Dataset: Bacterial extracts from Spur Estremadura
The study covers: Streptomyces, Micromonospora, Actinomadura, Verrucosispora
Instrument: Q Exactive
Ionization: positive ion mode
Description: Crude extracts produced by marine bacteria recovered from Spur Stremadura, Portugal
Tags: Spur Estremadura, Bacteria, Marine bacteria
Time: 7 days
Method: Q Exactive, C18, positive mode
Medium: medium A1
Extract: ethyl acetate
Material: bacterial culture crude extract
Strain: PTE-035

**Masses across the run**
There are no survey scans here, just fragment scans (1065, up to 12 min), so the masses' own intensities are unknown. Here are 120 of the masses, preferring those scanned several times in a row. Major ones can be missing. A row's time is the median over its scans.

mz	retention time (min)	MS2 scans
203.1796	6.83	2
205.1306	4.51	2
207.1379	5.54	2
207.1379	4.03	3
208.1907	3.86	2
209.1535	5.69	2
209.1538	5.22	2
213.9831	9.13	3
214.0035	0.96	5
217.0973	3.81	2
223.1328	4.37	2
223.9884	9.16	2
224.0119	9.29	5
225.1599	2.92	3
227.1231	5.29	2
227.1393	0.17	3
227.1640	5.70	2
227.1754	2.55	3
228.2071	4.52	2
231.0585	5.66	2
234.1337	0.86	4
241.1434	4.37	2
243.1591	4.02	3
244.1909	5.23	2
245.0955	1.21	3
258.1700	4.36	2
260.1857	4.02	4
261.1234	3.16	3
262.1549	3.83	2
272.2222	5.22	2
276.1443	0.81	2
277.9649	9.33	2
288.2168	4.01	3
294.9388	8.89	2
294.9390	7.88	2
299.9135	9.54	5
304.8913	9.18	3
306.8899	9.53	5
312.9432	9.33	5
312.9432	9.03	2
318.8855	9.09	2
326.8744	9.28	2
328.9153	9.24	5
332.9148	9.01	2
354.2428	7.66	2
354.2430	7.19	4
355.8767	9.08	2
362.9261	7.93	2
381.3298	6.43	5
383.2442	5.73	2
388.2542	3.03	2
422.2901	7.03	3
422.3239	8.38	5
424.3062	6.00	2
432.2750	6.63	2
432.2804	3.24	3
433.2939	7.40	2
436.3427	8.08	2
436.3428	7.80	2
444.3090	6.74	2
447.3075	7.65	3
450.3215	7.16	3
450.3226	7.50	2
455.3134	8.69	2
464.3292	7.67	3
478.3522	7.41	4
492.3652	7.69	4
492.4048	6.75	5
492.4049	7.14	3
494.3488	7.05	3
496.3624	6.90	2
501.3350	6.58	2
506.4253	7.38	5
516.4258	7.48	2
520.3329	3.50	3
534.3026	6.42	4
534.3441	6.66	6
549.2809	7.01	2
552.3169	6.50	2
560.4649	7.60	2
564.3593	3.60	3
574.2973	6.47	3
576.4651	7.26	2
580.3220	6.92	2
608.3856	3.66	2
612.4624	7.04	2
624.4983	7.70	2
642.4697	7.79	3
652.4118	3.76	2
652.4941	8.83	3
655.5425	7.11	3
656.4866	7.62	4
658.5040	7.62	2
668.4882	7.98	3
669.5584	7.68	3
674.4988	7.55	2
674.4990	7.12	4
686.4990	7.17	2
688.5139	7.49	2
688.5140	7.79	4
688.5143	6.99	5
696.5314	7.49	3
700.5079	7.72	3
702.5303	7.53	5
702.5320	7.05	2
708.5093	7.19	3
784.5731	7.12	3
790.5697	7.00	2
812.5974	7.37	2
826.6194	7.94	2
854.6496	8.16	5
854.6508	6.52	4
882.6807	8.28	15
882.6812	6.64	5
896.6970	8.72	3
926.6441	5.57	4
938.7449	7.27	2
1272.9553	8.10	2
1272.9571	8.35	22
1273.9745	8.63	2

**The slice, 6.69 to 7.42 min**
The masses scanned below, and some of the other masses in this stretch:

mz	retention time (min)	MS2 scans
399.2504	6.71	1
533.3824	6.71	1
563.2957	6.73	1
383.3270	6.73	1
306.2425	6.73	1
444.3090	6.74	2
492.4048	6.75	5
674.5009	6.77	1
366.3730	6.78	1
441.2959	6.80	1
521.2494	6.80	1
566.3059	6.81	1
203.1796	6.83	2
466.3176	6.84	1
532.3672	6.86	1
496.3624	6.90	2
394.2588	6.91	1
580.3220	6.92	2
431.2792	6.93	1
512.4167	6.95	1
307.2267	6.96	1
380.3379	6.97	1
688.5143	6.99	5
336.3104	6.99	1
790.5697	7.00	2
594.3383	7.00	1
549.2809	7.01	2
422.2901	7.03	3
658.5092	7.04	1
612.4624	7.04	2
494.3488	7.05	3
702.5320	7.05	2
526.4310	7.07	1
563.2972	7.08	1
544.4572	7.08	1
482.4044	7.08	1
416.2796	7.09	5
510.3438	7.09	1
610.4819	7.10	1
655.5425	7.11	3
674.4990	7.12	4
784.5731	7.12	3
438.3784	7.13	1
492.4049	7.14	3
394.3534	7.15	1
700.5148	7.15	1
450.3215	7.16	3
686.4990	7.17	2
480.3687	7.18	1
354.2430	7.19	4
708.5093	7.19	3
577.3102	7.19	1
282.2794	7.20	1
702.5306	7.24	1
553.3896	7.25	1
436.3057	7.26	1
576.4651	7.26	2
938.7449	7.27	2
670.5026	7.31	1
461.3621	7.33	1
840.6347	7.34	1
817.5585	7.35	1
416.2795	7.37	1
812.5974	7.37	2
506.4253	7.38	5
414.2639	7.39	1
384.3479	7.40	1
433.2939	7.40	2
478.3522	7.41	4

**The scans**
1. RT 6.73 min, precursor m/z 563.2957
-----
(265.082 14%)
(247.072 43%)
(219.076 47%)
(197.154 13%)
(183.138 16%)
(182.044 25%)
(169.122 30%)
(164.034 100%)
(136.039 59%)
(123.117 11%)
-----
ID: Tentatively CCC(C)CCCC1C(=O)OC(C)C(NC(=O)c2cccc(NC=O)c2O)C(=O)OC(C)C1OC(=O)CC(C)C or a related isomer (C29H42N2O9, [M+H]+). Class: Benzene and substituted derivatives.
Annotated peaks:
m/z 123.117 C9H15+
m/z 136.039 C7H6NO2+
m/z 164.034 C8H6NO3+
m/z 169.122 C10H17O2+
m/z 182.044 C8H8NO4+
m/z 183.138 C11H19O2+
m/z 197.154 C12H21O2+
m/z 219.076 C11H11N2O3+
m/z 247.072 C12H11N2O4+
m/z 265.082 C12H13N2O5+

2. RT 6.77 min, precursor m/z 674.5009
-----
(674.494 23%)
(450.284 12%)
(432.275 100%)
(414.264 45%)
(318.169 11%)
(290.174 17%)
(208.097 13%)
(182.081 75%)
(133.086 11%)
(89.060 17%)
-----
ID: Tentative composition C33H72NO12+. This scan alone may not settle the call.

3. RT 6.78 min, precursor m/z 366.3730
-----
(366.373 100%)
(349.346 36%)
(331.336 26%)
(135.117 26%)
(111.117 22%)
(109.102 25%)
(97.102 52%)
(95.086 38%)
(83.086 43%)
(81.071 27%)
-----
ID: Tentatively the lipid FA 24:1 amide (C24H47NO, [M+H]+).
Annotated peaks:
m/z 81.071 C6H9+
m/z 83.086 C6H11+
m/z 95.086 C7H11+
m/z 97.102 C7H13+
m/z 109.102 C8H13+
m/z 111.117 C8H15+
m/z 135.117 C10H15+
m/z 331.336 C24H43+
m/z 349.346 C24H45O+
m/z 366.373 C24H48NO+ precursor

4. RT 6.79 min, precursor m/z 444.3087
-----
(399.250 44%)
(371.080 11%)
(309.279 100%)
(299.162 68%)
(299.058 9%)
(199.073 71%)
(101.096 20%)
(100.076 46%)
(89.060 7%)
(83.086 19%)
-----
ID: Tentative composition C20H47NO7P+.
Annotated peaks:
m/z 83.086 C6H11+
m/z 89.060 C4H9O2+
m/z 101.096 C6H13O+
m/z 199.073 C6H16O5P+
m/z 299.162 C12H28O6P+
m/z 399.250 C18H40O7P+

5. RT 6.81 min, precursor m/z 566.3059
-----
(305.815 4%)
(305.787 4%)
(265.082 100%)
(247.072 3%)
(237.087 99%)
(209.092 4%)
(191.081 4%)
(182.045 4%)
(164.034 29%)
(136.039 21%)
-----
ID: [M+NH4]+ of C28H40N2O9, probably Antimycin A, CCCCCCC1C(=O)OC(C)C(NC(=O)c2cccc(NC=O)c2O)C(=O)OC(C)C1OC(=O)CC(C)C.
Annotated peaks:
m/z 136.039 C7H6NO2+ (piece *c1cccc(NC=O)c1O)
m/z 164.034 C8H6NO3+ (piece *C(=O)c1cccc(NC=O)c1O)
m/z 191.081 C10H11N2O2+
m/z 209.092 C10H13N2O3+
m/z 237.087 C11H13N2O4+
m/z 265.082 C12H13N2O5+
Possible structures for C28H40N2O9 [M+NH4]+ (probability):
Antimycin A, CCCCCCC1C(=O)OC(C)C(NC(=O)c2cccc(NC=O)c2O)C(=O)OC(C)C1OC(=O)CC(C)C: 73%
Antimycin A1a, CCCCCCC1C(=O)OC(C)C(NC(=O)c2cccc(NC=O)c2O)C(=O)OC(C)C1OC(=O)C(C)CC: 7%
something else: 20%

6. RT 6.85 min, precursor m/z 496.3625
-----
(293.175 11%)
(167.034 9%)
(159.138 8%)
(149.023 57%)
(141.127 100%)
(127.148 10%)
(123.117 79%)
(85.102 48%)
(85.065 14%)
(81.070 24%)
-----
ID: Tentative composition C28H50NO6+. This scan alone may not settle the call.
Annotated peaks:
m/z 81.070 C6H9+
m/z 85.065 C5H9O+
m/z 85.102 C6H13+
m/z 123.117 C9H15+
m/z 127.148 C9H19+
m/z 141.127 C9H17O+
m/z 149.023 C8H5O3+
m/z 159.138 C9H19O2+
m/z 167.034 C8H7O4+
m/z 293.175 C17H25O4+

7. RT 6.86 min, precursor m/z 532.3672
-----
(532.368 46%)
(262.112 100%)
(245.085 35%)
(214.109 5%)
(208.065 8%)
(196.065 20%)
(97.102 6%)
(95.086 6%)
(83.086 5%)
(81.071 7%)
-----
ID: Low-mass fragments fit 97.102 C7H13+, 95.086 C7H11+, 81.071 C6H9+.

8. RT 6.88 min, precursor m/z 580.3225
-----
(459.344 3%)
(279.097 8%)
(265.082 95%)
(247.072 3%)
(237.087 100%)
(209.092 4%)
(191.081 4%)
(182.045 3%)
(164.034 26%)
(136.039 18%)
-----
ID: Ion C29H46N3O9+, likely [M+NH4]+ of C29H42N2O9; structure open.
Annotated peaks:
m/z 136.039 C7H6NO2+
m/z 164.034 C8H6NO3+
m/z 191.081 C10H11N2O2+
m/z 209.092 C10H13N2O3+
m/z 237.087 C11H13N2O4+
m/z 265.082 C12H13N2O5+
m/z 279.097 C13H15N2O5+
Possible structures for C29H42N2O9 [M+NH4]+ (probability):
Antimycin A15, CCCCCCC1C(=O)OC(C)C(NC(=O)c2cccc(NC=O)c2O)C(=O)OC(C)C1OC(=O)CCC(C)C: 6%
CCCCCCC1C(=O)OC(C)C(NC(=O)c2cccc(NC=O)c2O)C(=O)OC(C)C1OC(=O)CCCCC: 4%
something else: 90%

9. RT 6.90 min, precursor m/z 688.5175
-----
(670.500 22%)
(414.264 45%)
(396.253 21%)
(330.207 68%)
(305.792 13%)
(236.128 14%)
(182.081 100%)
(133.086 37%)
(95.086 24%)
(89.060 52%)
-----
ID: Ion C41H70NO7+, likely [M+H]+ of C41H69NO7; structure open.
Annotated peaks:
m/z 95.086 C7H11+
m/z 182.081 C9H12NO3+
m/z 236.128 C13H18NO3+
m/z 330.207 C20H28NO3+
m/z 396.253 C22H36O6+•
m/z 414.264 C25H36NO4+

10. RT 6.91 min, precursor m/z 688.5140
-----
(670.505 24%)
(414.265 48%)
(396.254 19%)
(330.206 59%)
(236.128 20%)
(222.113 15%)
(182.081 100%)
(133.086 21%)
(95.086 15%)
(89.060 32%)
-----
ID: Ion C41H70NO7+, likely [M+H]+ of C41H69NO7; structure open.
Annotated peaks:
m/z 95.086 C7H11+
m/z 182.081 C9H12NO3+
m/z 222.113 C12H16NO3+
m/z 236.128 C13H18NO3+
m/z 330.206 C20H28NO3+
m/z 396.254 C22H36O6+•
m/z 414.265 C25H36NO4+
m/z 670.505 C41H68NO6+

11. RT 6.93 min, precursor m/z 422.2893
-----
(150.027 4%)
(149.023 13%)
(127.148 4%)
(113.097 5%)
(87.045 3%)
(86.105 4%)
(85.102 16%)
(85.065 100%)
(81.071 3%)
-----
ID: Ion C24H40NO5+, likely [M+NH4]+ of C24H36O5; structure open.
Annotated peaks:
m/z 85.065 C5H9O+
m/z 85.102 C6H13+
m/z 113.097 C7H13O+
m/z 127.148 C9H19+
m/z 149.023 C8H5O3+

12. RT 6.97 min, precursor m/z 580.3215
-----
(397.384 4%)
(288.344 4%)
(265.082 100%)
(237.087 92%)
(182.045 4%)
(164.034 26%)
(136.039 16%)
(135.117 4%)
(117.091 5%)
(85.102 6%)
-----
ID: Ion C29H46N3O9+, likely [M+NH4]+ of C29H42N2O9; structure open.
Annotated peaks:
m/z 85.102 C6H13+
m/z 117.091 C6H13O2+
m/z 136.039 C7H6NO2+
m/z 164.034 C8H6NO3+
m/z 182.045 C8H8NO4+
m/z 237.087 C11H13N2O4+
m/z 265.082 C12H13N2O5+
Possible structures for C29H42N2O9 [M+NH4]+ (probability):
Antimycin A15, CCCCCCC1C(=O)OC(C)C(NC(=O)c2cccc(NC=O)c2O)C(=O)OC(C)C1OC(=O)CCC(C)C: 6%
CCCCCCC1C(=O)OC(C)C(NC(=O)c2cccc(NC=O)c2O)C(=O)OC(C)C1OC(=O)CCCCC: 4%
something else: 90%

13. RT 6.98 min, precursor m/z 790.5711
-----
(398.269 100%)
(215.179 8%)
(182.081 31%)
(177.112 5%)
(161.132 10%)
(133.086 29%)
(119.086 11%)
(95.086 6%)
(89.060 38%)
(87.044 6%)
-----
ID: Low-mass fragments fit 161.132 C12H17+, 119.086 C9H11+, 95.086 C7H11+, 89.060 C4H9O2+, 87.044 C4H7O2+. Commonly read as 89.060 (polyethylene glycol unit), though other structures fit.

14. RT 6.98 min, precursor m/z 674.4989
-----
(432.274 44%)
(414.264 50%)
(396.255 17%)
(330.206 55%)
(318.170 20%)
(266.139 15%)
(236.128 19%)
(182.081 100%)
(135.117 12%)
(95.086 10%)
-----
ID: Ion C40H68NO7+, likely [M+H]+ of C40H67NO7; structure open.
Annotated peaks:
m/z 95.086 C7H11+
m/z 135.117 C10H15+
m/z 182.081 C9H12NO3+
m/z 236.128 C13H18NO3+
m/z 266.139 C14H20NO4+
m/z 318.170 C18H24NO4+
m/z 330.206 C20H28NO3+
m/z 414.264 C25H36NO4+
m/z 432.274 C25H38NO5+

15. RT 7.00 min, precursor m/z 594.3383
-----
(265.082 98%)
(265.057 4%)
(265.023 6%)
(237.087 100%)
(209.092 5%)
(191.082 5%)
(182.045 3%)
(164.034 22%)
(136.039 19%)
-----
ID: Tentatively Antimycin A16, CCCCCCC1C(=O)OC(C)C(NC(=O)c2cccc(NC=O)c2O)C(=O)OC(C)C1OC(=O)CCC(C)CC or a related isomer (C30H44N2O9, [M+NH4]+).
Annotated peaks:
m/z 136.039 C7H6NO2+
m/z 164.034 C8H6NO3+
m/z 191.082 C10H11N2O2+
m/z 209.092 C10H13N2O3+
m/z 237.087 C11H13N2O4+
m/z 265.057 C9H13O9+
m/z 265.082 C12H13N2O5+

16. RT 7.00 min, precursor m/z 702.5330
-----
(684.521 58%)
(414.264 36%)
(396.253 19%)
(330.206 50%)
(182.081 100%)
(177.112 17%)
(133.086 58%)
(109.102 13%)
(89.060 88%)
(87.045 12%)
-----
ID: Ion C42H72NO7+, likely [M+H]+ of C42H71NO7; structure open.
Annotated peaks:
m/z 87.045 C4H7O2+
m/z 109.102 C8H13+
m/z 182.081 C9H12NO3+
m/z 330.206 C20H28NO3+
m/z 396.253 C22H36O6+•
m/z 414.264 C25H36NO4+
m/z 684.521 C42H70NO6+

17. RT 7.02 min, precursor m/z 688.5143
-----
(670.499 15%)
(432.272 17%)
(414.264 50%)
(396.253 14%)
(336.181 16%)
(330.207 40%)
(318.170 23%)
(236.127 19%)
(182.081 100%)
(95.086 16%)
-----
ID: Ion C41H70NO7+, likely [M+H]+ of C41H69NO7; structure open.
Annotated peaks:
m/z 95.086 C7H11+
m/z 182.081 C9H12NO3+
m/z 236.127 C13H18NO3+
m/z 318.170 C18H24NO4+
m/z 330.207 C20H28NO3+
m/z 336.181 C18H26NO5+
m/z 396.253 C22H36O6+•
m/z 414.264 C25H36NO4+
m/z 432.272 C25H38NO5+

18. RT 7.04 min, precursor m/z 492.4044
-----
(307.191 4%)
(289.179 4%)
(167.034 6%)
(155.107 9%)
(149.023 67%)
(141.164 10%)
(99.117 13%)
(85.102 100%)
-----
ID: Ion C30H54NO4+, likely [M+NH4]+ of C30H50O4; structure open.
Annotated peaks:
m/z 85.102 C6H13+
m/z 99.117 C7H15+
m/z 141.164 C10H21+
m/z 149.023 C8H5O3+
m/z 155.107 C9H15O2+
m/z 167.034 C8H7O4+
Possible structures for C30H50O4 [M+NH4]+ (probability):
Diundecyl phthalate, CCCCCCCCCCCOC(=O)c1ccccc1C(=O)OCCCCCCCCCCC: 4%
bis(9-methyldecyl) benzene-1,4-dicarboxylate, CC(C)CCCCCCCCOC(=O)c1ccc(C(=O)OCCCCCCCCC(C)C)cc1: 3%
CCCCCCCCCCCCOC(=O)c1ccc(C(=O)OCCCCCCCCCC)cc1 (in silico): 3%
something else: 90%

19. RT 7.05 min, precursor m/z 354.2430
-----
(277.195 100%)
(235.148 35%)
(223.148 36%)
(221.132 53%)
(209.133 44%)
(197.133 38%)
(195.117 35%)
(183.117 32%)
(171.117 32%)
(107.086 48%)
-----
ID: Ion formula C23H32NO2+; adduct and structure open.
Annotated peaks:
m/z 107.086 C8H11+
m/z 171.117 C13H15+
m/z 183.117 C14H15+
m/z 195.117 C15H15+
m/z 197.133 C15H17+
m/z 209.133 C16H17+
m/z 221.132 C17H17+
m/z 223.148 C17H19+
m/z 235.148 C18H19+
m/z 277.195 C21H25+

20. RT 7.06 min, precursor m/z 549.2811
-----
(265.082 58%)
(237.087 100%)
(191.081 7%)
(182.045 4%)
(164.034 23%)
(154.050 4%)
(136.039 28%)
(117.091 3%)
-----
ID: Putatively Antimycin A (C28H40N2O9, [M+H]+): CCCCCCC1C(=O)OC(C)C(NC(=O)c2cccc(NC=O)c2O)C(=O)OC(C)C1OC(=O)CC(C)C A positional isomer or stereoisomer could give the same spectrum.
Annotated peaks:
m/z 136.039 C7H6NO2+ (piece *c1cccc(NC=O)c1O)
m/z 154.050 C7H8NO3+
m/z 164.034 C8H6NO3+ (piece *C(=O)c1cccc(NC=O)c1O)
m/z 182.045 C8H8NO4+
m/z 191.081 C10H11N2O2+
m/z 237.087 C11H13N2O4+
m/z 265.082 C12H13N2O5+

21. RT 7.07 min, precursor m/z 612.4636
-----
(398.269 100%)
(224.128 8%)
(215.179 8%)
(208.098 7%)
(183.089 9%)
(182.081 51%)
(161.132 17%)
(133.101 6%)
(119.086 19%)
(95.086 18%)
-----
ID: Tentative composition C38H62NO5+.
Annotated peaks:
m/z 95.086 C7H11+
m/z 119.086 C9H11+
m/z 133.101 C10H13+
m/z 161.132 C12H17+
m/z 182.081 C9H12NO3+
m/z 208.098 C11H14NO3+
m/z 215.179 C16H23+
m/z 224.128 C12H18NO3+
m/z 398.269 C25H36NO3+

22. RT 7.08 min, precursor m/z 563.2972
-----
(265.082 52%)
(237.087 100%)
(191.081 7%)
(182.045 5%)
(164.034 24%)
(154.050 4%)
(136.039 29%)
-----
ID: Tentatively CCCCCCCC1C(=O)OC(C)C(NC(=O)c2cccc(NC=O)c2O)C(=O)OC(C)C1OC(=O)CC(C)C or a related isomer (C29H42N2O9, [M+H]+).
Annotated peaks:
m/z 136.039 C7H6NO2+
m/z 164.034 C8H6NO3+
m/z 182.045 C8H8NO4+
m/z 191.081 C10H11N2O2+
m/z 237.087 C11H13N2O4+
m/z 265.082 C12H13N2O5+
Possible structures for C29H42N2O9 [M+H]+ (probability):
CCCCCCCC1C(=O)OC(C)C(NC(=O)c2cccc(NC=O)c2O)C(=O)OC(C)C1OC(=O)CC(C)C: 19%
something else: 81%

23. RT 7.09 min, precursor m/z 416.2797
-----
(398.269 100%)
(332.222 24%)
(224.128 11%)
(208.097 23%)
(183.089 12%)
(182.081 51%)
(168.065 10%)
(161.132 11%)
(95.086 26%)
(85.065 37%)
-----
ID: [M+H]+ of C25H37NO4. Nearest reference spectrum Piericidin-A1-CD, CC=C(C)C(O)C(C)C=C(C)C=CCC(C)=CCc1[nH]c(OC)c(OC)c(=O)c1C; the fit is partial, so an isomer is as likely.
Annotated peaks:
m/z 161.132 C12H17+
m/z 168.065 C8H10NO3+
m/z 182.081 C9H12NO3+
m/z 208.097 C11H14NO3+
m/z 224.128 C12H18NO3+
m/z 332.222 C20H30NO3+
m/z 398.269 C25H36NO3+

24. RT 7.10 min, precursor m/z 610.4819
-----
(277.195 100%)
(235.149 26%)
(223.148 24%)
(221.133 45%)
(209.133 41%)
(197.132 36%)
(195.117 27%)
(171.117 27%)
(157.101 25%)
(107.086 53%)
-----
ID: Low-mass fragments fit 171.117 C13H15+, 157.101 C12H13+, 107.086 C8H11+. Candidate ion formulas, none certain: C39H64NO4+ 0.39.

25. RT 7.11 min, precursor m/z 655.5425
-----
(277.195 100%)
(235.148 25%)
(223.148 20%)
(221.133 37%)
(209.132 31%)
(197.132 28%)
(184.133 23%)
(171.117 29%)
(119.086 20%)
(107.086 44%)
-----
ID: Low-mass fragments fit 171.117 C13H15+, 119.086 C9H11+, 107.086 C8H11+.

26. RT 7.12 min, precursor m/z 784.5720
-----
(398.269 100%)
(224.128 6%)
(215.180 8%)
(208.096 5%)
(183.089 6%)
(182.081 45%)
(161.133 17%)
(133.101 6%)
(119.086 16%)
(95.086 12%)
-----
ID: Tentative composition C47H78NO8+.
Annotated peaks:
m/z 95.086 C7H11+
m/z 119.086 C9H11+
m/z 133.101 C10H13+
m/z 161.133 C12H17+
m/z 182.081 C9H12NO3+
m/z 208.096 C11H14NO3+
m/z 215.180 C16H23+
m/z 224.128 C12H18NO3+
m/z 398.269 C25H36NO3+

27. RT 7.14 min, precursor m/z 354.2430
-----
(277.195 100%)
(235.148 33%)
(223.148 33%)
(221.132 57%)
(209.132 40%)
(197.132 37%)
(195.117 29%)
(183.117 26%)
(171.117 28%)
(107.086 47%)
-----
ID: Ion formula C23H32NO2+; adduct and structure open.
Annotated peaks:
m/z 107.086 C8H11+
m/z 171.117 C13H15+
m/z 183.117 C14H15+
m/z 195.117 C15H15+
m/z 197.132 C15H17+
m/z 209.132 C16H17+
m/z 221.132 C17H17+
m/z 223.148 C17H19+
m/z 235.148 C18H19+
m/z 277.195 C21H25+

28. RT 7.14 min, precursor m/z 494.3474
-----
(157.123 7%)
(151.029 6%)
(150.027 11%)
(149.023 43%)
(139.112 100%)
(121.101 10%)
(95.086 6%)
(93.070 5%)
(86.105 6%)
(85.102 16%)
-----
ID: Ion formula C28H48NO6+; adduct and structure open.
Annotated peaks:
m/z 85.102 C6H13+
m/z 93.070 C7H9+
m/z 95.086 C7H11+
m/z 121.101 C9H13+
m/z 139.112 C9H15O+
m/z 149.023 C8H5O3+
m/z 157.123 C9H17O2+

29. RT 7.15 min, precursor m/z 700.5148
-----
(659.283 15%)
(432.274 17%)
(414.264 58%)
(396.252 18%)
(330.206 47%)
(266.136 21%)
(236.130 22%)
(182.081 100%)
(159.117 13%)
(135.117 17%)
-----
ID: Tentative composition C42H70NO7+.
Annotated peaks:
m/z 135.117 C10H15+
m/z 159.117 C12H15+
m/z 182.081 C9H12NO3+
m/z 236.130 C13H18NO3+
m/z 330.206 C20H28NO3+
m/z 396.252 C25H34NO3+
m/z 414.264 C25H36NO4+
m/z 432.274 C25H38NO5+

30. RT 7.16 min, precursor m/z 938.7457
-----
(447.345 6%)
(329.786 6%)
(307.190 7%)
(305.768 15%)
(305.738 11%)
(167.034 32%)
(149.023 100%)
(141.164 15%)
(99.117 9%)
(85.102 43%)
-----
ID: Low-mass fragments fit 141.164 C10H21+, 99.117 C7H15+, 85.102 C6H13+.

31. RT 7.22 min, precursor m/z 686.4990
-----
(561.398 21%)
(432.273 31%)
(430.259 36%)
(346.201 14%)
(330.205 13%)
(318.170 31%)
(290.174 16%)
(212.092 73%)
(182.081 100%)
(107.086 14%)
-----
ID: Tentative composition C41H68NO7+.
Annotated peaks:
m/z 107.086 C8H11+
m/z 182.081 C9H12NO3+
m/z 212.092 C10H14NO4+
m/z 290.174 C17H24NO3+
m/z 318.170 C18H24NO4+
m/z 330.205 C20H28NO3+
m/z 346.201 C20H28NO4+
m/z 430.259 C25H36NO5+
m/z 432.273 C25H38NO5+

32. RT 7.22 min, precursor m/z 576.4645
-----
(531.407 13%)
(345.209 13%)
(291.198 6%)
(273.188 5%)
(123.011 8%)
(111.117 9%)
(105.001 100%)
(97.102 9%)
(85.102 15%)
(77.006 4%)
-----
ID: Ion C32H66NO5S+, likely [M+NH4]+ of C32H62O5S; structure open.
Annotated peaks:
m/z 77.006 C2H5OS+
m/z 85.102 C6H13+
m/z 97.102 C7H13+
m/z 105.001 C3H5O2S+
m/z 111.117 C8H15+
m/z 123.011 C3H7O3S+
m/z 273.188 C15H29O2S+
m/z 291.198 C15H31O3S+
m/z 531.407 C30H59O5S+

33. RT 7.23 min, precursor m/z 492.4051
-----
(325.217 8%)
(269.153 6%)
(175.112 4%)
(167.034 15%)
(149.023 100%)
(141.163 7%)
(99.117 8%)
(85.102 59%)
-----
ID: Ion C30H54NO4+, likely [M+NH4]+ of C30H50O4; structure open.
Annotated peaks:
m/z 85.102 C6H13+
m/z 99.117 C7H15+
m/z 141.163 C10H21+
m/z 149.023 C8H5O3+
m/z 167.034 C8H7O4+
m/z 175.112 C12H15O+
m/z 269.153 C18H21O2+
Possible structures for C30H50O4 [M+NH4]+ (probability):
Diundecyl phthalate, CCCCCCCCCCCOC(=O)c1ccccc1C(=O)OCCCCCCCCCCC: 4%
bis(9-methyldecyl) benzene-1,4-dicarboxylate, CC(C)CCCCCCCCOC(=O)c1ccc(C(=O)OCCCCCCCCC(C)C)cc1: 3%
CCCCCCCCCCCCOC(=O)c1ccc(C(=O)OCCCCCCCCCC)cc1 (in silico): 3%
something else: 90%

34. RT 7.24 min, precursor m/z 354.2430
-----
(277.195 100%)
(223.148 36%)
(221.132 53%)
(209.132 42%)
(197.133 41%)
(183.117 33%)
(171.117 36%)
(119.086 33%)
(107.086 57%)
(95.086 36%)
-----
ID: Ion formula C23H32NO2+; adduct and structure open.
Annotated peaks:
m/z 95.086 C7H11+
m/z 107.086 C8H11+
m/z 119.086 C9H11+
m/z 171.117 C13H15+
m/z 183.117 C14H15+
m/z 197.133 C15H17+
m/z 209.132 C16H17+
m/z 221.132 C17H17+
m/z 223.148 C17H19+
m/z 277.195 C21H25+

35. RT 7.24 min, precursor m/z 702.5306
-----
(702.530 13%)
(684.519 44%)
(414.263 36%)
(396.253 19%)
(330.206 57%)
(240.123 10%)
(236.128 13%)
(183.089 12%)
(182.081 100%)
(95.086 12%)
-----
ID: Ion C42H72NO7+, likely [M+H]+ of C42H71NO7; structure open.
Annotated peaks:
m/z 95.086 C7H11+
m/z 182.081 C9H12NO3+
m/z 183.089 C9H13NO3+•
m/z 236.128 C13H18NO3+
m/z 240.123 C12H18NO4+
m/z 330.206 C20H28NO3+
m/z 396.253 C22H36O6+•
m/z 414.263 C25H36NO4+
m/z 684.519 C42H70NO6+
m/z 702.530 C42H72NO7+ precursor

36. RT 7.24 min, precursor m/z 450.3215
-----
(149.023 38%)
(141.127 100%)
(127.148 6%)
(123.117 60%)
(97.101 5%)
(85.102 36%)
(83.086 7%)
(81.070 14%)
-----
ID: Ion C26H44NO5+, likely [M+NH4]+ of C26H40O5; structure open.
Annotated peaks:
m/z 81.070 C6H9+
m/z 83.086 C6H11+
m/z 85.102 C6H13+
m/z 97.101 C7H13+
m/z 123.117 C9H15+
m/z 127.148 C9H19+
m/z 141.127 C9H17O+
m/z 149.023 C8H5O3+

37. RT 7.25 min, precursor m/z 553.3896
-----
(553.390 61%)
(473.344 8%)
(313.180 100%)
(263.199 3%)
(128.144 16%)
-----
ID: Tentatively vitamin e succinate, Cc1c(C)c2c(c(C)c1OC(=O)CCC(=O)O)CCC(C)(CCCC(C)CCCC(C)CCCC(C)C)O2 or a related isomer (C33H54O5, [M+Na]+).
Annotated peaks:
m/z 313.180 C20H25O3+
m/z 553.390 C33H54NaO5+ precursor

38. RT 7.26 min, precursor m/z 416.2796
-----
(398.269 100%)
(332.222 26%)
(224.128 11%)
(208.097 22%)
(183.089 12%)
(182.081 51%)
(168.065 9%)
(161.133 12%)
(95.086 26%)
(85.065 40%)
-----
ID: Level 3: C25H37NO4 | [M+H]+ | Piericidin-A1-CD or isomer | CC=C(C)C(O)C(C)C=C(C)C=CCC(C)=CCc1[nH]c(OC)c(OC)c(=O)c1C.
Annotated peaks:
m/z 161.133 C12H17+
m/z 168.065 C8H10NO3+
m/z 182.081 C9H12NO3+
m/z 208.097 C11H14NO3+
m/z 224.128 C12H18NO3+
m/z 332.222 C20H30NO3+
m/z 398.269 C25H36NO3+

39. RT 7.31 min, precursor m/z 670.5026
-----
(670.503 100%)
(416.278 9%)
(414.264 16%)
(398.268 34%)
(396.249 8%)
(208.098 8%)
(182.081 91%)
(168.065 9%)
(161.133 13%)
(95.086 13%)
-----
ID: Low-mass fragments fit 161.133 C12H17+, 95.086 C7H11+. Candidate ion formulas, none certain: C41H68NO6+ 0.39.

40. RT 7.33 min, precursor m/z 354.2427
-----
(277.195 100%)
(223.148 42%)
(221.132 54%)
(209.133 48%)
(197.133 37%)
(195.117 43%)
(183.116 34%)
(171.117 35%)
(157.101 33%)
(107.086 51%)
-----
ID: Ion formula C23H32NO2+; adduct and structure open.
Annotated peaks:
m/z 107.086 C8H11+
m/z 157.101 C12H13+
m/z 171.117 C13H15+
m/z 183.116 C14H15+
m/z 195.117 C15H15+
m/z 197.133 C15H17+
m/z 209.133 C16H17+
m/z 221.132 C17H17+
m/z 223.148 C17H19+
m/z 277.195 C21H25+

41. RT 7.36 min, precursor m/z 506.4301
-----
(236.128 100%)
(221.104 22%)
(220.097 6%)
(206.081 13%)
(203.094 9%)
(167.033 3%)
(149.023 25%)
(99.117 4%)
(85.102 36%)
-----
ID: Low-mass fragments fit 85.102 C6H13+. Candidate ion formulas, none certain: C30H56N3O3+ 0.08.

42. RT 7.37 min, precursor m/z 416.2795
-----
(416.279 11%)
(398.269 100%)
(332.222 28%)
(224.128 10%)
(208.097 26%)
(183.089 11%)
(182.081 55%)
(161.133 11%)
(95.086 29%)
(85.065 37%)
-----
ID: C25H37NO4, [M+H]+: Piericidin-A1-CD or an isomer (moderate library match). CC=C(C)C(O)C(C)C=C(C)C=CCC(C)=CCc1[nH]c(OC)c(OC)c(=O)c1C.
Annotated peaks:
m/z 161.133 C12H17+
m/z 182.081 C9H12NO3+
m/z 208.097 C11H14NO3+
m/z 224.128 C12H18NO3+
m/z 332.222 C20H30NO3+
m/z 398.269 C25H36NO3+
m/z 416.279 C25H38NO4+ precursor

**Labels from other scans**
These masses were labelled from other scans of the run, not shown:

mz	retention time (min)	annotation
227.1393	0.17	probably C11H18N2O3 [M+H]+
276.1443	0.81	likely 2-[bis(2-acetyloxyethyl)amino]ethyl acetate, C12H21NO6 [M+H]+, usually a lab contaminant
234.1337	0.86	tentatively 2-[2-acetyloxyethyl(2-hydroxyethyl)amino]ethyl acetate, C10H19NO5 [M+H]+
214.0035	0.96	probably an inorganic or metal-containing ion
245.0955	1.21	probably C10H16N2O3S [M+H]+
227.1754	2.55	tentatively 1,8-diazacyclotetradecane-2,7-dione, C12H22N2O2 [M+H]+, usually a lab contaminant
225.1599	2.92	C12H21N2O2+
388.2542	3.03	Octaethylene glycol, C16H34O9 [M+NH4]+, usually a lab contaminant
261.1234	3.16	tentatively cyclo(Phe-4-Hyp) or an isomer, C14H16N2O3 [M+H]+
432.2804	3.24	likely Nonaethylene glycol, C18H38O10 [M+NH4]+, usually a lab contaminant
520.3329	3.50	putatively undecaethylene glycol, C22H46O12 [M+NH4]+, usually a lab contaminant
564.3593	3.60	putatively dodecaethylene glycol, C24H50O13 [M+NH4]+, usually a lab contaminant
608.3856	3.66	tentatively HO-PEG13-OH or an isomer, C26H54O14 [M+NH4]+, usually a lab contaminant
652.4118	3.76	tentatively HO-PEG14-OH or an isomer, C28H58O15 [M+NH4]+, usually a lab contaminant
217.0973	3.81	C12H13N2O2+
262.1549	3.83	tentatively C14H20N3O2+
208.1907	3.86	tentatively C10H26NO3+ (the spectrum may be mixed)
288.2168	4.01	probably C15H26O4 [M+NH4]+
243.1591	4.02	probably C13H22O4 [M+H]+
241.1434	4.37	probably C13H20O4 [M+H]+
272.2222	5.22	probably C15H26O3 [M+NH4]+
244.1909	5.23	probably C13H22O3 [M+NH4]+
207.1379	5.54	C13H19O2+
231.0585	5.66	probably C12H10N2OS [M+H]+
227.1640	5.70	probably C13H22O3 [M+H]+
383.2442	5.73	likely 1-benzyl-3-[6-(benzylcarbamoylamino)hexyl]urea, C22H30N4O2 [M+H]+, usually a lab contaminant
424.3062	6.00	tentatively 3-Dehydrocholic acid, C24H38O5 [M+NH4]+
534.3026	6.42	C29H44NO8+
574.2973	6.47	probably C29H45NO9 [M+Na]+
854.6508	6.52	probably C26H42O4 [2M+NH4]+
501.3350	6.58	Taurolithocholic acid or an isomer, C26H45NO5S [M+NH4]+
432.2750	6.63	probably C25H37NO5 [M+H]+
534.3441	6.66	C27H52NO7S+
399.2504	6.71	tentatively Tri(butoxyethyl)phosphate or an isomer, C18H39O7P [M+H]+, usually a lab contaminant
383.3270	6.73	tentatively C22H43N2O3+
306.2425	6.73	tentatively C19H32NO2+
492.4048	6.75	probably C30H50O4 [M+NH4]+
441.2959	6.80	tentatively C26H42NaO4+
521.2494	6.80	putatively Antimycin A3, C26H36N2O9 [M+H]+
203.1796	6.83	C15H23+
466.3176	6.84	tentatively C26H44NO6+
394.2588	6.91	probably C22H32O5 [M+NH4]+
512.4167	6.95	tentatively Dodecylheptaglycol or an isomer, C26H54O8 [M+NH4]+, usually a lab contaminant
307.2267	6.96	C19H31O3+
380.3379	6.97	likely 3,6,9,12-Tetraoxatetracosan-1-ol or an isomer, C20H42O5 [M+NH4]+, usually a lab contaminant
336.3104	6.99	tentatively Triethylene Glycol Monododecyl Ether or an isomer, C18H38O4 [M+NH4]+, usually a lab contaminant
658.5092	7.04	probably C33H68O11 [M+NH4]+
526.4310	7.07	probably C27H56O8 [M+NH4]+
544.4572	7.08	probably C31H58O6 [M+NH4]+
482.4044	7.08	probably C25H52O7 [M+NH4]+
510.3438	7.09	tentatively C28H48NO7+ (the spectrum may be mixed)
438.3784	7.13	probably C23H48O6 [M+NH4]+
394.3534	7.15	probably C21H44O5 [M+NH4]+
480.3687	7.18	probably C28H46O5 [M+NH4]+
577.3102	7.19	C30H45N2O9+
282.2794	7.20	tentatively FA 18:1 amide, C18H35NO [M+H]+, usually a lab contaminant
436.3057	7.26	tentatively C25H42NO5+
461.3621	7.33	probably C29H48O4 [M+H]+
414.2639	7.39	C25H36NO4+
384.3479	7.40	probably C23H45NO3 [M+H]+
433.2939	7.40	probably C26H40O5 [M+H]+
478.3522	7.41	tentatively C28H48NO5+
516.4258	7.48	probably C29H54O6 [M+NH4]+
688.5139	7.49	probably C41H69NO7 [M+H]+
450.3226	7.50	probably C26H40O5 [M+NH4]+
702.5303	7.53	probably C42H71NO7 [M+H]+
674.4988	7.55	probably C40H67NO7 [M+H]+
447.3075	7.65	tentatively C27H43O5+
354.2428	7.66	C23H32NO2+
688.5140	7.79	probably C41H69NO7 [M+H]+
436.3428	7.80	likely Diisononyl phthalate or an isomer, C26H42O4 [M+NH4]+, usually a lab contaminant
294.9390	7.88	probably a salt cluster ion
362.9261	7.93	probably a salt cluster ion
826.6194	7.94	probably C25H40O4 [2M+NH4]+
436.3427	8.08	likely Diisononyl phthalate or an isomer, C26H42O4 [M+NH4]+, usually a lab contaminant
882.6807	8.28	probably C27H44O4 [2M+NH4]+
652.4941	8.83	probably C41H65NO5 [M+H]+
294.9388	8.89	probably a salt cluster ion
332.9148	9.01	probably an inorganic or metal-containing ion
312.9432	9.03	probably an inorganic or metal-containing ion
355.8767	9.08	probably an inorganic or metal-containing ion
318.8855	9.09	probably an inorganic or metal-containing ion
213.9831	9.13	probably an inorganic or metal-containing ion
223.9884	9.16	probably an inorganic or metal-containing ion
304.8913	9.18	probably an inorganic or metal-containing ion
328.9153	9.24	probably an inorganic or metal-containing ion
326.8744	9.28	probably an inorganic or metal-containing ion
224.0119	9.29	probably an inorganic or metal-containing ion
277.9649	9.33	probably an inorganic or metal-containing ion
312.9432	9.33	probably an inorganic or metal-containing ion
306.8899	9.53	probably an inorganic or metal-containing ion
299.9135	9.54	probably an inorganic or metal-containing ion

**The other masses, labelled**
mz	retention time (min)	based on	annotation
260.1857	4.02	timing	probably [M+NH4]+ of the molecule that gives 243.1591 (C13H22O4)
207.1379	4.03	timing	probably [M+H-2H2O]+ of the molecule that gives 243.1591 (C13H22O4)
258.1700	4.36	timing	probably [M+NH4]+ of the molecule that gives 241.1434 (C13H20O4)
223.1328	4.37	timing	probably [M+H-H2O]+ of the molecule that gives 241.1434 (C13H20O4)
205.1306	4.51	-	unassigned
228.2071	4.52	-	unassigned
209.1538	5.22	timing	probably [M+H-H2O]+ of the molecule that gives 244.1909 (C13H22O3)
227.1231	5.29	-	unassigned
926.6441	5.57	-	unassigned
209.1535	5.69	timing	probably [M+H-H2O]+ of the molecule that gives 227.1640 (C13H22O3)
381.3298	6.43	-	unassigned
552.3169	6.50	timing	probably [M+H]+ of the molecule that gives 574.2973 (C29H45NO9)
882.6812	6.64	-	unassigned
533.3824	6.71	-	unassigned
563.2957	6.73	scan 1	tentatively CCC(C)CCCC1C(=O)OC(C)C(NC(=O)c2cccc(NC=O)c2O)C(=O)OC(C)C1OC(=O)CC(C)C or an isomer, C29H42N2O9 [M+H]+
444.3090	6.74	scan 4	tentatively C20H47NO7P+
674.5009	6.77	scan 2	tentatively C33H72NO12+
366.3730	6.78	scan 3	tentatively FA 24:1 amide, C24H47NO [M+H]+, usually a lab contaminant
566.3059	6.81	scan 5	likely Antimycin A, C28H40N2O9 [M+NH4]+
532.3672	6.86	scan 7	unassigned
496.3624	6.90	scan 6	tentatively C28H50NO6+
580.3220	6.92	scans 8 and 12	probably C29H42N2O9 [M+NH4]+
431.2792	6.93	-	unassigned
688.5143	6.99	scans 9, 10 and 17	probably C41H69NO7 [M+H]+
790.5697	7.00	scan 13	unassigned
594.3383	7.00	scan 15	tentatively Antimycin A16 or an isomer, C30H44N2O9 [M+NH4]+
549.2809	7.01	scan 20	putatively Antimycin A, C28H40N2O9 [M+H]+
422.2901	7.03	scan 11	probably C24H36O5 [M+NH4]+
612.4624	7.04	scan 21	tentatively C38H62NO5+
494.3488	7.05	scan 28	C28H48NO6+
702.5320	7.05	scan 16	probably C42H71NO7 [M+H]+
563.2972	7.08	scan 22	tentatively CCCCCCCC1C(=O)OC(C)C(NC(=O)c2cccc(NC=O)c2O)C(=O)OC(C)C1OC(=O)CC(C)C or an isomer, C29H42N2O9 [M+H]+
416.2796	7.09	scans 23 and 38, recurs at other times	tentatively Piericidin-A1-CD or an isomer, C25H37NO4 [M+H]+ (perhaps background, or a peak's tail)
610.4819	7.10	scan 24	unassigned
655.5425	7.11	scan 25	unassigned
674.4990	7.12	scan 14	probably C40H67NO7 [M+H]+
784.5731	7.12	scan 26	tentatively C47H78NO8+
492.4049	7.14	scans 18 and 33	probably C30H50O4 [M+NH4]+
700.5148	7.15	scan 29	tentatively C42H70NO7+
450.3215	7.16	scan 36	probably C26H40O5 [M+NH4]+
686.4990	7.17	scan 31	tentatively C41H68NO7+
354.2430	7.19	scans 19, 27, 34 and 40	C23H32NO2+
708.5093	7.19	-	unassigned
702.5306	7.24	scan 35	probably C42H71NO7 [M+H]+
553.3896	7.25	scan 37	tentatively vitamin e succinate or an isomer, C33H54O5 [M+Na]+
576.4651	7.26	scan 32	probably C32H62O5S [M+NH4]+
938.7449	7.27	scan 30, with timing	probably [2M+NH4]+ of the molecule that gives 461.3621 (C29H48O4)
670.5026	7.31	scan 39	unassigned
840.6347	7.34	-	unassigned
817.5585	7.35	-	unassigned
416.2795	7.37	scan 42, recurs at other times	tentatively Piericidin-A1-CD or an isomer, C25H37NO4 [M+H]+ (perhaps background, or a peak's tail)
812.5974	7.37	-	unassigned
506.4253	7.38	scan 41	unassigned
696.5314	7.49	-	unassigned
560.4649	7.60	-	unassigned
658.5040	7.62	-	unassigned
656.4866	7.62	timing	probably [M+H-H2O]+ of the molecule that gives 674.4988 (C40H67NO7)
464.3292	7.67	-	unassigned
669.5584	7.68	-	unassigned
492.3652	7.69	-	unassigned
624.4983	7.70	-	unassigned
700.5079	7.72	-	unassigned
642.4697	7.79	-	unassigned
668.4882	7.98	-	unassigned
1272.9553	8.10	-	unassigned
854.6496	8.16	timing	probably [2M+NH4]+ of the molecule that gives 436.3427 (likely Diisononyl phthalate or an isomer), usually a lab contaminant
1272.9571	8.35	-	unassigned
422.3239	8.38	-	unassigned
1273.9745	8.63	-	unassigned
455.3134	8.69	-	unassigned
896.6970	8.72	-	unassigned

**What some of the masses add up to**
- At 4.02 min, 3 masses probably come from one molecule, C13H22O4: 243.1591 [M+H]+, 260.1857 [M+NH4]+ and 207.1379 [M+H-2H2O]+.
- At 4.37 min, 3 masses probably come from one molecule, C13H20O4: 241.1434 [M+H]+, 258.1700 [M+NH4]+ and 223.1328 [M+H-H2O]+.
- At 5.23 min, 2 masses probably come from one molecule, C13H22O3: 244.1909 [M+NH4]+ and 209.1538 [M+H-H2O]+.
- At 5.70 min, 2 masses probably come from one molecule, C13H22O3: 227.1640 [M+H]+ and 209.1535 [M+H-H2O]+.
- At 6.47 min, 2 masses probably come from one molecule, C29H45NO9: 574.2973 [M+Na]+ and 552.3169 [M+H]+.
- At 7.33 min, 2 masses probably come from one molecule, C29H48O4: 461.3621 [M+H]+ and 938.7449 [2M+NH4]+.
- At 7.55 min, 2 masses probably come from one molecule, C40H67NO7: 674.4988 [M+H]+ and 656.4866 [M+H-H2O]+.
- At 8.08 min, 2 masses probably come from one molecule, likely Diisononyl phthalate or an isomer (C26H42O4), usually a lab contaminant: 436.3427 [M+NH4]+ and 854.6496 [2M+NH4]+.